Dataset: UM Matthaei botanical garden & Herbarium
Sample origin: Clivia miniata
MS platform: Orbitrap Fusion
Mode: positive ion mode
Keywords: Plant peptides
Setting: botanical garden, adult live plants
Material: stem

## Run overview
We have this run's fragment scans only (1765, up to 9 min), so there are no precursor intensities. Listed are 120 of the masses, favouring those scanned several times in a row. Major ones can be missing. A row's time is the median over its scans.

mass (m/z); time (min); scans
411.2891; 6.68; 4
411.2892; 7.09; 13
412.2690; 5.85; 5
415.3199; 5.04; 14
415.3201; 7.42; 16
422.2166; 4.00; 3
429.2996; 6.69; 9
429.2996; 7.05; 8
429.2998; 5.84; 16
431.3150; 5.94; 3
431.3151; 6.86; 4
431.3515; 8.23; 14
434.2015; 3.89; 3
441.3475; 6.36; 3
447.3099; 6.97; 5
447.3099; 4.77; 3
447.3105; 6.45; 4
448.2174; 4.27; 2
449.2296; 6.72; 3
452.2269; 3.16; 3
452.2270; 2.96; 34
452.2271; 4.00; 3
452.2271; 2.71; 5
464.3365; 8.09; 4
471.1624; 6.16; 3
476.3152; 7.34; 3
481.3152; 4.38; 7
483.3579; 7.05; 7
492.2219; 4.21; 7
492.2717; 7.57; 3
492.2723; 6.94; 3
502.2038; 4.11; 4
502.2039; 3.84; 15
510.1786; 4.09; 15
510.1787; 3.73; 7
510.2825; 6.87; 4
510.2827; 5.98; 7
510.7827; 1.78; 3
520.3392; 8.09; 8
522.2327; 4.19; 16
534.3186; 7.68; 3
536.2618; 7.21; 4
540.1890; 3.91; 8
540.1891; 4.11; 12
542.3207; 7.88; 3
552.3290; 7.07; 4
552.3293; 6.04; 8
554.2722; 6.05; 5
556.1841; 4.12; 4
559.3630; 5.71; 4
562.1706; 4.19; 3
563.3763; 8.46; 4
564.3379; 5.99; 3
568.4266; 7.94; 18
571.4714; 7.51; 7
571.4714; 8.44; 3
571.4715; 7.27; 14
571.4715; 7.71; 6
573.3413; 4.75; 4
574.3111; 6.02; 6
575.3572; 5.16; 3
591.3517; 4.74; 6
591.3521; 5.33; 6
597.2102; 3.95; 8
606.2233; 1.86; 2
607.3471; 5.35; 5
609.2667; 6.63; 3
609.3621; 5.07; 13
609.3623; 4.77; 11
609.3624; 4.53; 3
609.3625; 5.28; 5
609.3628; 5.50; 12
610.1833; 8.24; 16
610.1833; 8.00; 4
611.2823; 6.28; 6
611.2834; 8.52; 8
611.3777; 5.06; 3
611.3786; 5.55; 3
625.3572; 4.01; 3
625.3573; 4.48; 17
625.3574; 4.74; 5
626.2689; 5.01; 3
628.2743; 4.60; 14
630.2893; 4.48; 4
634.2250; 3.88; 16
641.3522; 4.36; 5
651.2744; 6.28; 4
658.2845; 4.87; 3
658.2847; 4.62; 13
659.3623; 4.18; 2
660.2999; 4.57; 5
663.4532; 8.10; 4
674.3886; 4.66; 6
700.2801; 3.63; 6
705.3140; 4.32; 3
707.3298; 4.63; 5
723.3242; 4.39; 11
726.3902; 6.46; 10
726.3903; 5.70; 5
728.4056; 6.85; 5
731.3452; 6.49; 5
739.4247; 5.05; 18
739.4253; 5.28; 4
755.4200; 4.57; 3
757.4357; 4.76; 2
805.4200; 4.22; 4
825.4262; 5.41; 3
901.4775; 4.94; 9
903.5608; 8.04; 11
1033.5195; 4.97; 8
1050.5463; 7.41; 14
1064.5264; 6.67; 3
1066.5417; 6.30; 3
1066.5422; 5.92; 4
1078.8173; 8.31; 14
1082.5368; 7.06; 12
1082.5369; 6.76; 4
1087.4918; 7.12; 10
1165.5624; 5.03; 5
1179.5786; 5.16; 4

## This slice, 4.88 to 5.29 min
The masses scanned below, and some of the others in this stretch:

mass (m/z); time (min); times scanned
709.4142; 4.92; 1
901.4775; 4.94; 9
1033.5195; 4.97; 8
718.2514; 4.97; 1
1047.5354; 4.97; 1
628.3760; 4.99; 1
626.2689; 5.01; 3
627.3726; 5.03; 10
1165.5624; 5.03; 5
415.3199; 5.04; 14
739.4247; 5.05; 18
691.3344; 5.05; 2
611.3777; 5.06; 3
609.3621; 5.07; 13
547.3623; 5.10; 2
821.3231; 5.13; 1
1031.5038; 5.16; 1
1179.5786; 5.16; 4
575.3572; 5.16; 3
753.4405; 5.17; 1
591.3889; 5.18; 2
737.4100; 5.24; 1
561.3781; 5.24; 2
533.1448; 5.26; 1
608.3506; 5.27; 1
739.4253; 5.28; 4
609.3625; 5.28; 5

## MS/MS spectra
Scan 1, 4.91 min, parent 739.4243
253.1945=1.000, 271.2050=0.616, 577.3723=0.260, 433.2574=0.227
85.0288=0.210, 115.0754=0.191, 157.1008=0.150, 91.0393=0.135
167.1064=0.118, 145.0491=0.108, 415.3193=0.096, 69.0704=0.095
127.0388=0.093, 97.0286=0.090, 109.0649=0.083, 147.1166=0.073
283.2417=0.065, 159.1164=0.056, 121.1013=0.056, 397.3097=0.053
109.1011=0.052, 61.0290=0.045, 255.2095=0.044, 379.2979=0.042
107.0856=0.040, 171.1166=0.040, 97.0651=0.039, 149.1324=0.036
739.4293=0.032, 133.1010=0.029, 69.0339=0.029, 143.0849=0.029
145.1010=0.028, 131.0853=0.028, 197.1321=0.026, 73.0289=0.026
Tentatively CC(CCC1(O)OC2CC3C4CC=C5CC(OC6OC(CO)C(O)C(O)C6O)CCC5(C)C4CCC3(C)C2C1C)COC1OC(CO)C(O)C(O)C1O or a related isomer (C39H64O14, [M+H-H2O]+).
Structure candidates, most likely first:
  CC(CCC1(O)OC2CC3C4CC=C5CC(OC6OC(CO)C(O)C(O)C6O)CCC5(C)C4CCC3(C)C2C1C)COC1OC(CO)C(O)C(O)C1O as [M+H-H2O]+, p=13%
  Funkioside C, CC1CCC2(OC1)OC1CC3C4CC=C5CC(OC6OC(CO)C(OC7OC(CO)C(O)C(O)C7O)C(O)C6O)CCC5(C)C4CCC3(C)C1C2C as [M+H]+, p=13%
  Melongoside F, CC1CCC2(OC1)OC1CC3C4CC=C5CC(OC6OC(CO)C(O)C(O)C6OC6OC(CO)C(O)C(O)C6O)CCC5(C)C4CCC3(C)C1C2C as [M+H]+, p=7%
  CC1CCC2(OC1)OC1CC3C4CC=C5CC(OC6OC(CO)C(O)C(OC7OC(CO)C(O)C(O)C7O)C6O)CCC5(C)C4CCC3(C)C1C2C as [M+H]+, p=4%
  something else, p=63%
Peak assignments:
  61.0290: C2H5O2+
  69.0704: C5H9+
  85.0288: C4H5O2+
  91.0393: C3H7O3+
  97.0286: C5H5O2+
  107.0856: C8H11+
  109.0649: C7H9O+
  109.1011: C8H13+
  115.0754: C6H11O2+
  121.1013: C9H13+
  127.0388: C6H7O3+
  145.0491: C6H9O4+
  147.1166: C11H15+
  157.1008: C12H13+
  159.1164: C12H15+
  167.1064: C10H15O2+
  253.1945: C19H25+
  271.2050: C19H27O+
  283.2417: C21H31+
  379.2979: C27H39O+
  397.3097: C27H41O2+
  415.3193: C27H43O3+
  433.2574: C25H37O6+
  577.3723: C33H53O8+
  739.4293: C39H63O13+ (precursor)

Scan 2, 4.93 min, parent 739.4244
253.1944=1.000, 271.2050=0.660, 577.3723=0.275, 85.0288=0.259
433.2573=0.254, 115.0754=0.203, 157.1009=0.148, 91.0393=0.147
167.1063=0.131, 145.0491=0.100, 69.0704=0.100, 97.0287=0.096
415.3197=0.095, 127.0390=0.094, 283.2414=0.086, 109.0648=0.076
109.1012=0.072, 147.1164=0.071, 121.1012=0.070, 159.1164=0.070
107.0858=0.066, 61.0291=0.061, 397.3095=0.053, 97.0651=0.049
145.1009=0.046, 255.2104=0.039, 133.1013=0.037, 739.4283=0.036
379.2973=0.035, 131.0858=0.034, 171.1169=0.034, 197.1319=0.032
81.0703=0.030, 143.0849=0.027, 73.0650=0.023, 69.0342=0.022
Tentatively CC(CCC1(O)OC2CC3C4CC=C5CC(OC6OC(CO)C(O)C(O)C6O)CCC5(C)C4CCC3(C)C2C1C)COC1OC(CO)C(O)C(O)C1O or a related isomer (C39H64O14, [M+H-H2O]+).
Structure candidates, most likely first:
  CC(CCC1(O)OC2CC3C4CC=C5CC(OC6OC(CO)C(O)C(O)C6O)CCC5(C)C4CCC3(C)C2C1C)COC1OC(CO)C(O)C(O)C1O as [M+H-H2O]+, p=13%
  Funkioside C, CC1CCC2(OC1)OC1CC3C4CC=C5CC(OC6OC(CO)C(OC7OC(CO)C(O)C(O)C7O)C(O)C6O)CCC5(C)C4CCC3(C)C1C2C as [M+H]+, p=13%
  Melongoside F, CC1CCC2(OC1)OC1CC3C4CC=C5CC(OC6OC(CO)C(O)C(O)C6OC6OC(CO)C(O)C(O)C6O)CCC5(C)C4CCC3(C)C1C2C as [M+H]+, p=7%
  CC1CCC2(OC1)OC1CC3C4CC=C5CC(OC6OC(CO)C(O)C(OC7OC(CO)C(O)C(O)C7O)C6O)CCC5(C)C4CCC3(C)C1C2C as [M+H]+, p=4%
  something else, p=63%
Peak assignments:
  61.0291: C2H5O2+
  69.0704: C5H9+
  85.0288: C4H5O2+
  91.0393: C3H7O3+
  97.0287: C5H5O2+
  97.0651: C6H9O+
  107.0858: C8H11+
  109.0648: C7H9O+
  109.1012: C8H13+
  115.0754: C6H11O2+
  121.1012: C9H13+
  127.0390: C6H7O3+
  145.0491: C6H9O4+
  145.1009: C11H13+
  147.1164: C11H15+
  157.1009: C12H13+
  159.1164: C12H15+
  167.1063: C10H15O2+
  253.1944: C19H25+
  271.2050: C19H27O+
  283.2414: C21H31+
  397.3095: C27H41O2+
  415.3197: C27H43O3+
  433.2573: C25H37O6+
  577.3723: C33H53O8+
  739.4283: C39H63O13+ (precursor)

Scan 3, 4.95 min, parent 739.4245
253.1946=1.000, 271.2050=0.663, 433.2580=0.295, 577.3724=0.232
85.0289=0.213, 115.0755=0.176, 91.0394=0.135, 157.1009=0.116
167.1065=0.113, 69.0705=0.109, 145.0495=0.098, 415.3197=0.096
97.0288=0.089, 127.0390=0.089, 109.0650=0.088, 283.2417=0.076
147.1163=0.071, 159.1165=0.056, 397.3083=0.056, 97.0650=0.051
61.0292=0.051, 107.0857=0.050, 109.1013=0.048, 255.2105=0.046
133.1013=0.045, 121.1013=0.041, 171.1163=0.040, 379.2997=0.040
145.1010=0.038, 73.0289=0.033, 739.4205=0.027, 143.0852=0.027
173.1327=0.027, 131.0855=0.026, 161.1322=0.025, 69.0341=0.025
Tentatively CC(CCC1(O)OC2CC3C4CC=C5CC(OC6OC(CO)C(O)C(O)C6O)CCC5(C)C4CCC3(C)C2C1C)COC1OC(CO)C(O)C(O)C1O or a related isomer (C39H64O14, [M+H-H2O]+). Likely class: Steroids and steroid derivatives.
Structure candidates, most likely first:
  CC(CCC1(O)OC2CC3C4CC=C5CC(OC6OC(CO)C(O)C(O)C6O)CCC5(C)C4CCC3(C)C2C1C)COC1OC(CO)C(O)C(O)C1O as [M+H-H2O]+, p=13%
  Funkioside C, CC1CCC2(OC1)OC1CC3C4CC=C5CC(OC6OC(CO)C(OC7OC(CO)C(O)C(O)C7O)C(O)C6O)CCC5(C)C4CCC3(C)C1C2C as [M+H]+, p=13%
  Melongoside F, CC1CCC2(OC1)OC1CC3C4CC=C5CC(OC6OC(CO)C(O)C(O)C6OC6OC(CO)C(O)C(O)C6O)CCC5(C)C4CCC3(C)C1C2C as [M+H]+, p=7%
  CC1CCC2(OC1)OC1CC3C4CC=C5CC(OC6OC(CO)C(O)C(OC7OC(CO)C(O)C(O)C7O)C6O)CCC5(C)C4CCC3(C)C1C2C as [M+H]+, p=4%
  something else, p=63%
Peak assignments:
  61.0292: C2H5O2+
  69.0705: C5H9+
  85.0289: C4H5O2+
  91.0394: C3H7O3+
  97.0288: C5H5O2+
  97.0650: C6H9O+
  107.0857: C8H11+
  109.0650: C7H9O+
  109.1013: C8H13+
  115.0755: C6H11O2+
  121.1013: C9H13+
  127.0390: C6H7O3+
  133.1013: C10H13+
  145.0495: C6H9O4+
  147.1163: C11H15+
  157.1009: C12H13+
  159.1165: C12H15+
  167.1065: C10H15O2+
  253.1946: C19H25+
  255.2105: C19H27+
  271.2050: C19H27O+
  283.2417: C21H31+
  415.3197: C27H43O3+
  433.2580: C25H37O6+
  577.3724: C33H53O8+
  739.4205: C39H63O13+ (precursor)

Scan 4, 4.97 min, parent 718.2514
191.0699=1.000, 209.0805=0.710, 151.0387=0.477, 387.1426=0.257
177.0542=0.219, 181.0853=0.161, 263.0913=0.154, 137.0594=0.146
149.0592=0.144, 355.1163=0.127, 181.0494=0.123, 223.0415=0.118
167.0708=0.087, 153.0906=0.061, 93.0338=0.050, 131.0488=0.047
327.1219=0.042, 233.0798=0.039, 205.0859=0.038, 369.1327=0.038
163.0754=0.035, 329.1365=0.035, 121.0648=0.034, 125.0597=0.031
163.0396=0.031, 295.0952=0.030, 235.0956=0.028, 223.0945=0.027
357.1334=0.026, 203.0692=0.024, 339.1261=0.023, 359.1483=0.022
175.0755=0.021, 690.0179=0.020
Ranked ion formulas (unconfirmed): C29H45NNaO18+, score 0.30; C38H40NO13+, score 0.16. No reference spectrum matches.

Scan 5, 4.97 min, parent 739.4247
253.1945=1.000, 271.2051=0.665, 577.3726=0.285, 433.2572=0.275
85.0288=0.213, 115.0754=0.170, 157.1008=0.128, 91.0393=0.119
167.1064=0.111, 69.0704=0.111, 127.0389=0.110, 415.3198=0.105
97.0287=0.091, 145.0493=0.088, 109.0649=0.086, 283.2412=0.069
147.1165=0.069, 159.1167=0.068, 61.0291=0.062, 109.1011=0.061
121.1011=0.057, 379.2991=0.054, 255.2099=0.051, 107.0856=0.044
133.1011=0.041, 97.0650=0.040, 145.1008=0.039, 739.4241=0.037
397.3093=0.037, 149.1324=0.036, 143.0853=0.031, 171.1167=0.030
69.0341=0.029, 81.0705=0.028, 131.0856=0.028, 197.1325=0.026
Tentatively CC(CCC1(O)OC2CC3C4CC=C5CC(OC6OC(CO)C(O)C(O)C6O)CCC5(C)C4CCC3(C)C2C1C)COC1OC(CO)C(O)C(O)C1O or a related isomer (C39H64O14, [M+H-H2O]+). Likely class: Steroids and steroid derivatives.
Structure candidates, most likely first:
  CC(CCC1(O)OC2CC3C4CC=C5CC(OC6OC(CO)C(O)C(O)C6O)CCC5(C)C4CCC3(C)C2C1C)COC1OC(CO)C(O)C(O)C1O as [M+H-H2O]+, p=13%
  Funkioside C, CC1CCC2(OC1)OC1CC3C4CC=C5CC(OC6OC(CO)C(OC7OC(CO)C(O)C(O)C7O)C(O)C6O)CCC5(C)C4CCC3(C)C1C2C as [M+H]+, p=13%
  Melongoside F, CC1CCC2(OC1)OC1CC3C4CC=C5CC(OC6OC(CO)C(O)C(O)C6OC6OC(CO)C(O)C(O)C6O)CCC5(C)C4CCC3(C)C1C2C as [M+H]+, p=7%
  CC1CCC2(OC1)OC1CC3C4CC=C5CC(OC6OC(CO)C(O)C(OC7OC(CO)C(O)C(O)C7O)C6O)CCC5(C)C4CCC3(C)C1C2C as [M+H]+, p=4%
  something else, p=63%
Peak assignments:
  61.0291: C2H5O2+
  69.0704: C5H9+
  85.0288: C4H5O2+
  91.0393: C3H7O3+
  97.0287: C5H5O2+
  107.0856: C8H11+
  109.0649: C7H9O+
  109.1011: C8H13+
  115.0754: C6H11O2+
  121.1011: C9H13+
  127.0389: C6H7O3+
  133.1011: C10H13+
  145.0493: C6H9O4+
  147.1165: C11H15+
  157.1008: C12H13+
  159.1167: C12H15+
  167.1064: C10H15O2+
  253.1945: C19H25+
  255.2099: C19H27+
  271.2051: C19H27O+
  283.2412: C21H31+
  379.2991: C27H39O+
  415.3198: C27H43O3+
  433.2572: C25H37O6+
  577.3726: C33H53O8+
  739.4241: C39H63O13+ (precursor)

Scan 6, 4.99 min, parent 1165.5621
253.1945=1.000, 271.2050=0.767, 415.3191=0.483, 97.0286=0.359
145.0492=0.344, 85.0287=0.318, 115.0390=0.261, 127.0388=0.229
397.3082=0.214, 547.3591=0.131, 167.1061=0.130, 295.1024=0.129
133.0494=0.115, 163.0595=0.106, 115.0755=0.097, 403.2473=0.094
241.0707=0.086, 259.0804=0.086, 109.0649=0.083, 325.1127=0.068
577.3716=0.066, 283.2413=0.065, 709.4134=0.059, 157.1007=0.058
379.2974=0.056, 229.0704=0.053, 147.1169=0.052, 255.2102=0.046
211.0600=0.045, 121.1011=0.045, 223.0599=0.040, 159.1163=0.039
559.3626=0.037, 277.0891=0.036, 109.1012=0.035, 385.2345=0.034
Tentatively CC1CCC2(OC1)OC1CC3C4CC=C5CC(OC6OC(CO)C(OC7OC(CO)C(O)C(OC8OCC(O)C(O)C8O)C7OC7OC(CO)C(O)C(OC8OCC(O)C(O)C8O)C7O)C(O)C6O)CCC5(C)C4CCC3(C)C1C2C or a related isomer (C55H88O26, [M+H]+). Likely class: Steroids and steroid derivatives.
Peak assignments:
  85.0287: C4H5O2+
  97.0286: C5H5O2+
  109.0649: C7H9O+
  115.0390: C5H7O3+
  115.0755: C6H11O2+
  121.1011: C9H13+
  127.0388: C6H7O3+
  133.0494: C5H9O4+
  145.0492: C6H9O4+
  147.1169: C11H15+
  157.1007: C12H13+
  163.0595: C6H11O5+
  167.1061: C10H15O2+
  211.0600: C10H11O5+
  223.0599: C11H11O5+
  229.0704: C10H13O6+
  241.0707: C11H13O6+
  253.1945: C19H25+
  255.2102: C19H27+
  259.0804: C11H15O7+
  271.2050: C19H27O+
  283.2413: C21H31+
  295.1024: C11H19O9+
  325.1127: C12H21O10+
  403.2473: C24H35O5+
  415.3191: C27H43O3+
  709.4134: C38H61O12+

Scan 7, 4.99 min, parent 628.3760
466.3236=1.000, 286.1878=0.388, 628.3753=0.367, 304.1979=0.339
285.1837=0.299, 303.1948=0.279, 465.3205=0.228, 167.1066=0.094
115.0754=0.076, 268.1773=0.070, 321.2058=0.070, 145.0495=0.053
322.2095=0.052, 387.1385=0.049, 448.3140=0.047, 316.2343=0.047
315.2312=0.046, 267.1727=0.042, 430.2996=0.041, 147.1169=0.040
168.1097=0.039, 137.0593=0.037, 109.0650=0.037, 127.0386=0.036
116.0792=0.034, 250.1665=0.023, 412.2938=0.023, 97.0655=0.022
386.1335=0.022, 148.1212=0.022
Ion formula C33H55O11+; adduct and structure open. The selected precursor is its M+1 isotope peak.

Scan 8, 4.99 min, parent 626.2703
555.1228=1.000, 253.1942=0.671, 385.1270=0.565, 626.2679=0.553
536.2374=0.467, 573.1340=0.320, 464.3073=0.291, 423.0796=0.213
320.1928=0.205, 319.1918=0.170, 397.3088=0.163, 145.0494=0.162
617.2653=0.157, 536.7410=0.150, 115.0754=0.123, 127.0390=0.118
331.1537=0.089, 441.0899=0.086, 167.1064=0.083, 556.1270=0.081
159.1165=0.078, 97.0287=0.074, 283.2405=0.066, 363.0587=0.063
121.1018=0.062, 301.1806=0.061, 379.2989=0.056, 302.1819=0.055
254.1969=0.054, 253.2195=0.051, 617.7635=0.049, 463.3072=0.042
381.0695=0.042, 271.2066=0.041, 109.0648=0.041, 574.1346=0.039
By mass alone: 159.1165 C12H15+, 121.1018 C9H13+, 115.0754 C6H11O2+, 97.0287 C5H5O2+. Formula: undetermined. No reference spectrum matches.

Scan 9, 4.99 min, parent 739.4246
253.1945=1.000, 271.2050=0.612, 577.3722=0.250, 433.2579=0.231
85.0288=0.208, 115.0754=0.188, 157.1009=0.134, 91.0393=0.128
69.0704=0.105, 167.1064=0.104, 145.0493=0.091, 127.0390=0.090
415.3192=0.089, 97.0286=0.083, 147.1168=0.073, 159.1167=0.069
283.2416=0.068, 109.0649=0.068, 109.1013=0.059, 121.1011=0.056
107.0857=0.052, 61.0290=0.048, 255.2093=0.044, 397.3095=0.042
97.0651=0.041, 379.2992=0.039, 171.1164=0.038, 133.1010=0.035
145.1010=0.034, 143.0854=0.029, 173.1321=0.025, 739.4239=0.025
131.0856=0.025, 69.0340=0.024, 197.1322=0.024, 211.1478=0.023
Tentatively CC(CCC1(O)OC2CC3C4CC=C5CC(OC6OC(CO)C(O)C(O)C6O)CCC5(C)C4CCC3(C)C2C1C)COC1OC(CO)C(O)C(O)C1O or a related isomer (C39H64O14, [M+H-H2O]+).
Structure candidates, most likely first:
  CC(CCC1(O)OC2CC3C4CC=C5CC(OC6OC(CO)C(O)C(O)C6O)CCC5(C)C4CCC3(C)C2C1C)COC1OC(CO)C(O)C(O)C1O as [M+H-H2O]+, p=13%
  Funkioside C, CC1CCC2(OC1)OC1CC3C4CC=C5CC(OC6OC(CO)C(OC7OC(CO)C(O)C(O)C7O)C(O)C6O)CCC5(C)C4CCC3(C)C1C2C as [M+H]+, p=13%
  Melongoside F, CC1CCC2(OC1)OC1CC3C4CC=C5CC(OC6OC(CO)C(O)C(O)C6OC6OC(CO)C(O)C(O)C6O)CCC5(C)C4CCC3(C)C1C2C as [M+H]+, p=7%
  CC1CCC2(OC1)OC1CC3C4CC=C5CC(OC6OC(CO)C(O)C(OC7OC(CO)C(O)C(O)C7O)C6O)CCC5(C)C4CCC3(C)C1C2C as [M+H]+, p=4%
  something else, p=63%
Peak assignments:
  61.0290: C2H5O2+
  69.0704: C5H9+
  85.0288: C4H5O2+
  91.0393: C3H7O3+
  97.0286: C5H5O2+
  97.0651: C6H9O+
  107.0857: C8H11+
  109.0649: C7H9O+
  109.1013: C8H13+
  115.0754: C6H11O2+
  121.1011: C9H13+
  127.0390: C6H7O3+
  145.0493: C6H9O4+
  147.1168: C11H15+
  157.1009: C12H13+
  159.1167: C12H15+
  167.1064: C10H15O2+
  253.1945: C19H25+
  271.2050: C19H27O+
  283.2416: C21H31+
  397.3095: C27H41O2+
  415.3192: C27H43O3+
  433.2579: C25H37O6+
  577.3722: C33H53O8+
  739.4239: C39H63O13+ (precursor)

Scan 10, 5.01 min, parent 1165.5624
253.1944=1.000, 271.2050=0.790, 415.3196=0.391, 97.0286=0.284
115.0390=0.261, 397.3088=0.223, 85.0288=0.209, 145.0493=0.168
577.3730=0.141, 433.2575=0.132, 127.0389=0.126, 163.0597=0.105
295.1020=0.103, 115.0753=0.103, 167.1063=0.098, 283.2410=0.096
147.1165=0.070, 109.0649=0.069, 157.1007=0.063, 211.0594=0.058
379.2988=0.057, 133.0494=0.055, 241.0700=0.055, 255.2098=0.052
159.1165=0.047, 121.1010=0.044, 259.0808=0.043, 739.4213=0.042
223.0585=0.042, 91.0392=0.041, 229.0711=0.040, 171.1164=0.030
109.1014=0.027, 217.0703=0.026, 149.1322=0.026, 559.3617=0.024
Tentatively CC1CCC2(OC1)OC1CC3C4CC=C5CC(OC6OC(CO)C(OC7OC(CO)C(O)C(OC8OCC(O)C(O)C8O)C7OC7OC(CO)C(O)C(OC8OCC(O)C(O)C8O)C7O)C(O)C6O)CCC5(C)C4CCC3(C)C1C2C or a related isomer (C55H88O26, [M+H]+). Likely class: Steroids and steroid derivatives.
Peak assignments:
  85.0288: C4H5O2+
  91.0392: C3H7O3+
  97.0286: C5H5O2+
  109.0649: C7H9O+
  115.0390: C5H7O3+
  115.0753: C6H11O2+
  121.1010: C9H13+
  127.0389: C6H7O3+
  133.0494: C5H9O4+
  145.0493: C6H9O4+
  147.1165: C11H15+
  157.1007: C12H13+
  159.1165: C12H15+
  163.0597: C6H11O5+
  167.1063: C10H15O2+
  211.0594: C10H11O5+
  229.0711: C10H13O6+
  241.0700: C11H13O6+
  253.1944: C19H25+
  255.2098: C19H27+
  259.0808: C11H15O7+
  271.2050: C19H27O+
  283.2410: C21H31+
  295.1020: C11H19O9+
  379.2988: C27H39O+
  397.3088: C27H41O2+
  415.3196: C27H43O3+
  433.2575: C25H37O6+

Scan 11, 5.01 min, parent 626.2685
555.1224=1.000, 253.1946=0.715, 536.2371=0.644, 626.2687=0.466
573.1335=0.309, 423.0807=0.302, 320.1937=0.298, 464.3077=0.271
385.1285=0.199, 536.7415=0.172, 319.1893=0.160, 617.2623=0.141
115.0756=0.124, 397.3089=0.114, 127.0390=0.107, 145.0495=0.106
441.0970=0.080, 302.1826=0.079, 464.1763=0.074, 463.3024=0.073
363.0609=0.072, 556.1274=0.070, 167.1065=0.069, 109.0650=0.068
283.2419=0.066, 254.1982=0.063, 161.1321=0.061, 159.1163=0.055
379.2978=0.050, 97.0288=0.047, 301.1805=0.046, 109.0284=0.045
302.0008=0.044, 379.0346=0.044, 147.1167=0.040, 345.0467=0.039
By mass alone: 161.1321 C12H17+, 159.1163 C12H15+, 115.0756 C6H11O2+, 109.0650 C7H9O+. Formula: undetermined. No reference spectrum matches.

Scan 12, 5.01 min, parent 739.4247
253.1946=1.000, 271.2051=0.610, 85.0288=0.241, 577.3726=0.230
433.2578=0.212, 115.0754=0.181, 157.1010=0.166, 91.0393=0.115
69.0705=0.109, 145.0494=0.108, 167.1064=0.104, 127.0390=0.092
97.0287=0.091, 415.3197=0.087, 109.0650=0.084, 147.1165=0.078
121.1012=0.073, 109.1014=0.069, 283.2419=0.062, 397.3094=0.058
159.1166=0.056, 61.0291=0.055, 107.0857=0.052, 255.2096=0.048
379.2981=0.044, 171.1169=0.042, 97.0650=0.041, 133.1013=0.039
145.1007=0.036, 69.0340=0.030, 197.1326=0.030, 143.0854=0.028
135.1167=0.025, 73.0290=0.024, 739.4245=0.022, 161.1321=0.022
Tentatively CC(CCC1(O)OC2CC3C4CC=C5CC(OC6OC(CO)C(O)C(O)C6O)CCC5(C)C4CCC3(C)C2C1C)COC1OC(CO)C(O)C(O)C1O or a related isomer (C39H64O14, [M+H-H2O]+). Likely class: Steroids and steroid derivatives.
Structure candidates, most likely first:
  CC(CCC1(O)OC2CC3C4CC=C5CC(OC6OC(CO)C(O)C(O)C6O)CCC5(C)C4CCC3(C)C2C1C)COC1OC(CO)C(O)C(O)C1O as [M+H-H2O]+, p=13%
  Funkioside C, CC1CCC2(OC1)OC1CC3C4CC=C5CC(OC6OC(CO)C(OC7OC(CO)C(O)C(O)C7O)C(O)C6O)CCC5(C)C4CCC3(C)C1C2C as [M+H]+, p=13%
  Melongoside F, CC1CCC2(OC1)OC1CC3C4CC=C5CC(OC6OC(CO)C(O)C(O)C6OC6OC(CO)C(O)C(O)C6O)CCC5(C)C4CCC3(C)C1C2C as [M+H]+, p=7%
  CC1CCC2(OC1)OC1CC3C4CC=C5CC(OC6OC(CO)C(O)C(OC7OC(CO)C(O)C(O)C7O)C6O)CCC5(C)C4CCC3(C)C1C2C as [M+H]+, p=4%
  something else, p=63%
Peak assignments:
  61.0291: C2H5O2+
  69.0705: C5H9+
  85.0288: C4H5O2+
  91.0393: C3H7O3+
  97.0287: C5H5O2+
  97.0650: C6H9O+
  107.0857: C8H11+
  109.0650: C7H9O+
  109.1014: C8H13+
  115.0754: C6H11O2+
  121.1012: C9H13+
  127.0390: C6H7O3+
  145.0494: C6H9O4+
  147.1165: C11H15+
  157.1010: C12H13+
  159.1166: C12H15+
  167.1064: C10H15O2+
  171.1169: C13H15+
  253.1946: C19H25+
  271.2051: C19H27O+
  283.2419: C21H31+
  379.2981: C27H39O+
  397.3094: C27H41O2+
  415.3197: C27H43O3+
  433.2578: C25H37O6+
  577.3726: C33H53O8+
  739.4245: C39H63O13+ (precursor)

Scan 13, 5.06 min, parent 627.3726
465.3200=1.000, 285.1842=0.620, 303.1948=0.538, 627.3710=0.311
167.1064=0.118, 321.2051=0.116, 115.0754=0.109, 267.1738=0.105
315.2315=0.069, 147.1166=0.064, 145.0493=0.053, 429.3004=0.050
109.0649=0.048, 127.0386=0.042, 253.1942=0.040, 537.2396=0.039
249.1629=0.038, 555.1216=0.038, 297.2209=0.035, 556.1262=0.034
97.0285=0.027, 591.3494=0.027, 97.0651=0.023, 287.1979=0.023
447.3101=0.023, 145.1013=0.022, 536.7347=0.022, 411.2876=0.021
Ion C33H55O11+, likely [M+H]+ of C33H54O11; structure open.
Peak assignments:
  109.0649: C7H9O+
  115.0754: C6H11O2+
  127.0386: C6H7O3+
  145.0493: C6H9O4+
  147.1166: C11H15+
  167.1064: C10H15O2+
  253.1942: C19H25+
  267.1738: C19H23O+
  285.1842: C19H25O2+
  303.1948: C19H27O3+
  315.2315: C21H31O2+
  321.2051: C19H29O4+
  429.3004: C27H41O4+
  465.3200: C27H45O6+
  627.3710: C33H55O11+ (precursor)

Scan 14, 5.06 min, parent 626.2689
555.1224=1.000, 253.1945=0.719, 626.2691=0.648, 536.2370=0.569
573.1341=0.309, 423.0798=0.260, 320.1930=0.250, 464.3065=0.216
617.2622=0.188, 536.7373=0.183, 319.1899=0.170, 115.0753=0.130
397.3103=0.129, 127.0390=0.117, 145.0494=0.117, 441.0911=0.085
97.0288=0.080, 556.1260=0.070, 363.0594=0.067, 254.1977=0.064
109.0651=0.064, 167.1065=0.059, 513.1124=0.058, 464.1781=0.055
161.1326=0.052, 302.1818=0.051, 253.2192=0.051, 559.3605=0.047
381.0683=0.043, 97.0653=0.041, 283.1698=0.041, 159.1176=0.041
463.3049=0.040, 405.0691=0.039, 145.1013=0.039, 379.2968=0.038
By mass alone: 161.1326 C12H17+, 127.0390 C6H7O3+, 109.0651 C7H9O+, 97.0288 C5H5O2+. Formula: undetermined. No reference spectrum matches.

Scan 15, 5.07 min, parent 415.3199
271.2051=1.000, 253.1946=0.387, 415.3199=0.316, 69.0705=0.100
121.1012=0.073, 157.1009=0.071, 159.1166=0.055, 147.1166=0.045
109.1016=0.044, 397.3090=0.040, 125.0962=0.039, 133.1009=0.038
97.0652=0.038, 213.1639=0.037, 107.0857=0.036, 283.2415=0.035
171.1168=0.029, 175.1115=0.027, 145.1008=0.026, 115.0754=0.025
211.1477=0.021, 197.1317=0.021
Neutral formula C27H42O3 ([M+H]+); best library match diosgenin, SMILES CC1CCC2(OC1)OC1CC3C4CC=C5CC(O)CCC5(C)C4CCC3(C)C1C2C.
Peak assignments:
  107.0857: C8H11+
  109.1016: C8H13+
  115.0754: C6H11O2+
  121.1012: C9H13+
  125.0962: C8H13O+
  133.1009: C10H13+
  145.1008: C11H13+
  147.1166: C11H15+
  157.1009: C12H13+
  159.1166: C12H15+
  171.1168: C13H15+
  175.1115: C12H15O+
  197.1317: C15H17+
  211.1477: C16H19+
  213.1639: C16H21+
  253.1946: C19H25+
  271.2051: C19H27O+
  283.2415: C21H31+
  415.3199: C27H43O3+ (precursor)

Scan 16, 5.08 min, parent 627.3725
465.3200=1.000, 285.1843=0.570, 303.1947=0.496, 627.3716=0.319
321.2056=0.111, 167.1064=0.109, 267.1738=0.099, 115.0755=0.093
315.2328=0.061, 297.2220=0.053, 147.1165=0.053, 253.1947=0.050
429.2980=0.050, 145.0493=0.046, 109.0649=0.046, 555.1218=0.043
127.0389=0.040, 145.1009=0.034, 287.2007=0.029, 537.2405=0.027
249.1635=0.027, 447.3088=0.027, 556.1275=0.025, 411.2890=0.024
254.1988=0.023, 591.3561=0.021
Ion C33H55O11+, likely [M+H]+ of C33H54O11; structure open.
Peak assignments:
  109.0649: C7H9O+
  115.0755: C6H11O2+
  145.0493: C6H9O4+
  147.1165: C11H15+
  167.1064: C10H15O2+
  253.1947: C19H25+
  267.1738: C19H23O+
  285.1843: C19H25O2+
  297.2220: C21H29O+
  303.1947: C19H27O3+
  315.2328: C21H31O2+
  321.2056: C19H29O4+
  465.3200: C27H45O6+
  627.3716: C33H55O11+ (precursor)

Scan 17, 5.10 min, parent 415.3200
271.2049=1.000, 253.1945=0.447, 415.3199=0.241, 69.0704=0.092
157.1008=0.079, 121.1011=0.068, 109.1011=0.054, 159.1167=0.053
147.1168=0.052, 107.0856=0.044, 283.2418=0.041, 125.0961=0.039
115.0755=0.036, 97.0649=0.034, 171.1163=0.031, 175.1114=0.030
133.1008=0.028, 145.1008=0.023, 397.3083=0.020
diosgenin, C27H42O3, [M+H]+, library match (level 2). SMILES CC1CCC2(OC1)OC1CC3C4CC=C5CC(O)CCC5(C)C4CCC3(C)C1C2C.
Peak assignments:
  107.0856: C8H11+
  109.1011: C8H13+
  115.0755: C6H11O2+
  121.1011: C9H13+
  125.0961: C8H13O+
  133.1008: C10H13+
  145.1008: C11H13+
  147.1168: C11H15+
  157.1008: C12H13+
  159.1167: C12H15+
  171.1163: C13H15+
  175.1114: C12H15O+
  253.1945: C19H25+
  271.2049: C19H27O+
  283.2418: C21H31+
  415.3199: C27H43O3+ (precursor)

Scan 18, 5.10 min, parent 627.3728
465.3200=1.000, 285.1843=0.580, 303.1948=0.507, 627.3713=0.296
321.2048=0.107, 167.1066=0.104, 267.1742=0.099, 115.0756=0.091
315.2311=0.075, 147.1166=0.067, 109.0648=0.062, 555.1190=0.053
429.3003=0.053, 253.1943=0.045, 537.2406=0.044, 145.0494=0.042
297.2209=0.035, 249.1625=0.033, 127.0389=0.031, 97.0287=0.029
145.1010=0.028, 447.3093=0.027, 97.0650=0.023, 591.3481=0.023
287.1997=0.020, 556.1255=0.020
Ion C33H55O11+, likely [M+H]+ of C33H54O11; structure open.
Peak assignments:
  109.0648: C7H9O+
  115.0756: C6H11O2+
  145.0494: C6H9O4+
  147.1166: C11H15+
  167.1066: C10H15O2+
  253.1943: C19H25+
  267.1742: C19H23O+
  285.1843: C19H25O2+
  303.1948: C19H27O3+
  315.2311: C21H31O2+
  321.2048: C19H29O4+
  429.3003: C27H41O4+
  465.3200: C27H45O6+
  627.3713: C33H55O11+ (precursor)

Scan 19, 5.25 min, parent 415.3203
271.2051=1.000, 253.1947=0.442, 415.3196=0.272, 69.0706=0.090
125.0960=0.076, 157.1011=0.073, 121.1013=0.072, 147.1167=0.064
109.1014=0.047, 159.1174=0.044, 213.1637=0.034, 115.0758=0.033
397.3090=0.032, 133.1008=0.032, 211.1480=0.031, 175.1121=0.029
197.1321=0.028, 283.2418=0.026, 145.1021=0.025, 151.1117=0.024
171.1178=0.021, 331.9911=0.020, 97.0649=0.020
C27H42O3, seen as [M+H]+. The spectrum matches diosgenin, CC1CCC2(OC1)OC1CC3C4CC=C5CC(O)CCC5(C)C4CCC3(C)C1C2C (MSI level 2).
Peak assignments:
  109.1014: C8H13+
  115.0758: C6H11O2+
  121.1013: C9H13+
  125.0960: C8H13O+
  133.1008: C10H13+
  145.1021: C11H13+
  147.1167: C11H15+
  157.1011: C12H13+
  159.1174: C12H15+
  171.1178: C13H15+
  175.1121: C12H15O+
  197.1321: C15H17+
  211.1480: C16H19+
  213.1637: C16H21+
  253.1947: C19H25+
  271.2051: C19H27O+
  283.2418: C21H31+
  415.3196: C27H43O3+ (precursor)

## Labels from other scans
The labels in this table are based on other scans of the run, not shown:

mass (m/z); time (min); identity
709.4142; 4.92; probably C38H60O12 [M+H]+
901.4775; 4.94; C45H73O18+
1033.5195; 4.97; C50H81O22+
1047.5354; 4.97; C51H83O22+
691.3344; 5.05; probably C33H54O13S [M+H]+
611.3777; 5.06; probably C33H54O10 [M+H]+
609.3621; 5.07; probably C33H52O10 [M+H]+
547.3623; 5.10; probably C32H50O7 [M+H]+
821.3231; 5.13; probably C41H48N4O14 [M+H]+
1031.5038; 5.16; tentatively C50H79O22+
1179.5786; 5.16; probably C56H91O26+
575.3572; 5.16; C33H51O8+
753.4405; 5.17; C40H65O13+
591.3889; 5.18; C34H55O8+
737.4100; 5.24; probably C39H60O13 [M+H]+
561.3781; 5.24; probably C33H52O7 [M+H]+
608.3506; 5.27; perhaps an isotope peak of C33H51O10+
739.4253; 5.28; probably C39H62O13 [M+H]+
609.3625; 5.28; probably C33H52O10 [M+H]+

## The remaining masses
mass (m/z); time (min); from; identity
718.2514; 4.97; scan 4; unlabelled
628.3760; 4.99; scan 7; perhaps an isotope peak of C33H55O11+
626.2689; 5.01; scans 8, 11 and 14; unlabelled
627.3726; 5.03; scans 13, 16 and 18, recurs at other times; probably C33H54O11 [M+H]+ (perhaps background, or a peak's tail)
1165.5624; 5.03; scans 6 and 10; tentatively CC1CCC2(OC1)OC1CC3C4CC=C5CC(OC6OC(CO)C(OC7OC(CO)C(O)C(OC8OCC(O)C(O)C8O)C7OC7OC(CO)C(O)C(OC8OCC(O)C(O)C8O)C7O)C(O)C6O)CCC5(C)C4CCC3(C)C1C2C or an isomer, C55H88O26 [M+H]+
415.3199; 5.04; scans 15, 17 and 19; putatively diosgenin, C27H42O3 [M+H]+
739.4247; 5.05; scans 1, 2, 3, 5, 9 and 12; tentatively CC(CCC1(O)OC2CC3C4CC=C5CC(OC6OC(CO)C(O)C(O)C6O)CCC5(C)C4CCC3(C)C2C1C)COC1OC(CO)C(O)C(O)C1O or an isomer, C39H64O14 [M+H-H2O]+
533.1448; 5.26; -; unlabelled